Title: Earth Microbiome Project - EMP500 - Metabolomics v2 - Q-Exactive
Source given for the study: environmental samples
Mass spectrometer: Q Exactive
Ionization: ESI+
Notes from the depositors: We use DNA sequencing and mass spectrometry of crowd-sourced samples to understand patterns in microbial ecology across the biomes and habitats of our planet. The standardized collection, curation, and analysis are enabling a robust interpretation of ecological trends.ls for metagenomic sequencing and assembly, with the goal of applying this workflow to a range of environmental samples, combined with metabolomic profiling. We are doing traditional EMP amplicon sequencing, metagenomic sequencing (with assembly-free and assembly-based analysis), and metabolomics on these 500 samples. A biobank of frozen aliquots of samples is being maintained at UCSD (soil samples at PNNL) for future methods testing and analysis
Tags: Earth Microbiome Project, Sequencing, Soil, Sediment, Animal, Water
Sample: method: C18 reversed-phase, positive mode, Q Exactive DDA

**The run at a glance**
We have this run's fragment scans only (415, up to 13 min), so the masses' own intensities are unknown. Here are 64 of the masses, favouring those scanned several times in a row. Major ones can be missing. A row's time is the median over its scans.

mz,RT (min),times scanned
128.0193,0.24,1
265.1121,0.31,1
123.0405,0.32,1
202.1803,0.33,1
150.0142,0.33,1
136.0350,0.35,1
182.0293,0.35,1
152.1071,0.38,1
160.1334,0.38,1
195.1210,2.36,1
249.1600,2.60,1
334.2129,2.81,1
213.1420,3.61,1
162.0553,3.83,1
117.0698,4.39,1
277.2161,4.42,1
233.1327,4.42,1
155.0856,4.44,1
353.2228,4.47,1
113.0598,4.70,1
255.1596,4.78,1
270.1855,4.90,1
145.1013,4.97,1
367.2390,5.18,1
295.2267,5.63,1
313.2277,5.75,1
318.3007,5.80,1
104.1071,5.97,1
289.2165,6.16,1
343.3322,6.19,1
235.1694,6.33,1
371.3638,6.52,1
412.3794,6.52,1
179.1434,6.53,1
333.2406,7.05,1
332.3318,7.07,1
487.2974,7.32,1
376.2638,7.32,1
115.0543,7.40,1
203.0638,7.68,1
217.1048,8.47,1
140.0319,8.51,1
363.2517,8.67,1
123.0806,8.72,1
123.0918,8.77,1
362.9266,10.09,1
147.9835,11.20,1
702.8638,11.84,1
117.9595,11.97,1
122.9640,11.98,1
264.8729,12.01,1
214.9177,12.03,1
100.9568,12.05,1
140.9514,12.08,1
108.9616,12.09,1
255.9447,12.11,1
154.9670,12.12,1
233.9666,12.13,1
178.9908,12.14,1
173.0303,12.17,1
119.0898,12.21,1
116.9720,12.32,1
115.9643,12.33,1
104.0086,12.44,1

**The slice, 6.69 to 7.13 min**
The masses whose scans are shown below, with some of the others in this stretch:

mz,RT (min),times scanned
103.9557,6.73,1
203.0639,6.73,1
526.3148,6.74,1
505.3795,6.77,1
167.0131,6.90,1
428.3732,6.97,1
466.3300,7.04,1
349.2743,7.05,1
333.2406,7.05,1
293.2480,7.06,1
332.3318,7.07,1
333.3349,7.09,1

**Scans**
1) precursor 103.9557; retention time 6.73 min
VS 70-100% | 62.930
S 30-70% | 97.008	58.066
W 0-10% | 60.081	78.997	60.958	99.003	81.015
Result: No confident formula. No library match.

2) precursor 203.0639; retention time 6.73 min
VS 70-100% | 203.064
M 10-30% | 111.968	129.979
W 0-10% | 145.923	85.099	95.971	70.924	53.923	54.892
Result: Ion formula probably C11H11N2S+.

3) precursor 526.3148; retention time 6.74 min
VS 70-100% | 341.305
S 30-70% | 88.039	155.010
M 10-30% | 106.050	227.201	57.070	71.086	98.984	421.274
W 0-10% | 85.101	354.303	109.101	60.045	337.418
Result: Tentatively the lipid LPS 18:0 (C24H48NO9P, [M+H]+). Confidence 0.68.
Annotated peaks:
- m/z 341.305 C21H41O3+
- m/z 227.201 C14H27O2+
- m/z 155.010 C3H8O5P+
- m/z 109.101 C8H13+
- m/z 106.050 C3H8NO3+
- m/z 98.984 H4O4P+
- m/z 88.039 C3H6NO2+
- m/z 85.101 C6H13+
- m/z 71.086 C5H11+
- m/z 60.045 C2H6NO+
- m/z 57.070 C4H9+

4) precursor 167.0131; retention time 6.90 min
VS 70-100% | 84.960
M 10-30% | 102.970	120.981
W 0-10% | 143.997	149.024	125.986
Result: Likely inorganic or metal-containing ion. Confidence 0.80.

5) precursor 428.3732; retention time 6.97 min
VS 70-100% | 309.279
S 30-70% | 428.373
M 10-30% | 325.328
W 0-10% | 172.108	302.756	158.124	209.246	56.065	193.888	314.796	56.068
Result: Ion formula probably C25H50NO4+. Confidence 0.86.
Annotated peaks:
- m/z 428.373 precursor
- m/z 309.279 C20H37O2+

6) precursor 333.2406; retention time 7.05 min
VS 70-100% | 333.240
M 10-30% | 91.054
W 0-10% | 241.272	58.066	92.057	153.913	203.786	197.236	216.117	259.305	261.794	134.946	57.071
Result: Ion formula probably C19H34NaO3+. This scan alone may not settle the call.

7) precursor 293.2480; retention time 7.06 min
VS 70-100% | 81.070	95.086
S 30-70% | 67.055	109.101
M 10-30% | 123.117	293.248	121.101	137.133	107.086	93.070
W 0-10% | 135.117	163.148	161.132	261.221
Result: Tentatively the lipid FA 18:3 methyl ester (C19H32O2, [M+H]+). Confidence 0.59.
Annotated peaks:
- m/z 293.248 precursor
- m/z 261.221 C18H29O+
- m/z 163.148 C12H19+
- m/z 161.132 C12H17+
- m/z 137.133 C10H17+
- m/z 135.117 C10H15+
- m/z 123.117 C9H15+
- m/z 121.101 C9H13+
- m/z 109.101 C8H13+
- m/z 107.086 C8H11+
- m/z 95.086 C7H11+
- m/z 93.070 C7H9+
- m/z 81.070 C6H9+
- m/z 67.055 C5H7+

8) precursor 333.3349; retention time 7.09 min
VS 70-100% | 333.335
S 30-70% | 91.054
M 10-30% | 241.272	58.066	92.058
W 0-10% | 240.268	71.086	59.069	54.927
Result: Tentatively Benzyl-dimethyl-tetradecylammonium, CCCCCCCCCCCCCC[N+](C)(C)Cc1ccccc1 or a related isomer (C23H42N, [M]+). The selected precursor is its M+1 isotope peak. Confidence 0.56.

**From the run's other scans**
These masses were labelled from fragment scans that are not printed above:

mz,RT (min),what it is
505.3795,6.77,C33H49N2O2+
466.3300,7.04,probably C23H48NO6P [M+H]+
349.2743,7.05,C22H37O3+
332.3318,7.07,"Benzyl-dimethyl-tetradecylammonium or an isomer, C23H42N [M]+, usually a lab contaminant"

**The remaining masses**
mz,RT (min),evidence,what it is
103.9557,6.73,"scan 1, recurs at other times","unassigned (perhaps background, or a peak's tail)"
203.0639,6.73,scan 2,tentatively C11H11N2S+
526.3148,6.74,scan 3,"tentatively LPS 18:0, C24H48NO9P [M+H]+"
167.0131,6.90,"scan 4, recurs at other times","probably an inorganic or metal-containing ion (perhaps background, or a peak's tail)"
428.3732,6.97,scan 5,tentatively C25H50NO4+
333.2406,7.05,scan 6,tentatively C19H34NaO3+
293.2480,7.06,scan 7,"tentatively FA 18:3 methyl ester, C19H32O2 [M+H]+"
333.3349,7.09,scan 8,perhaps an isotope peak of C23H42N+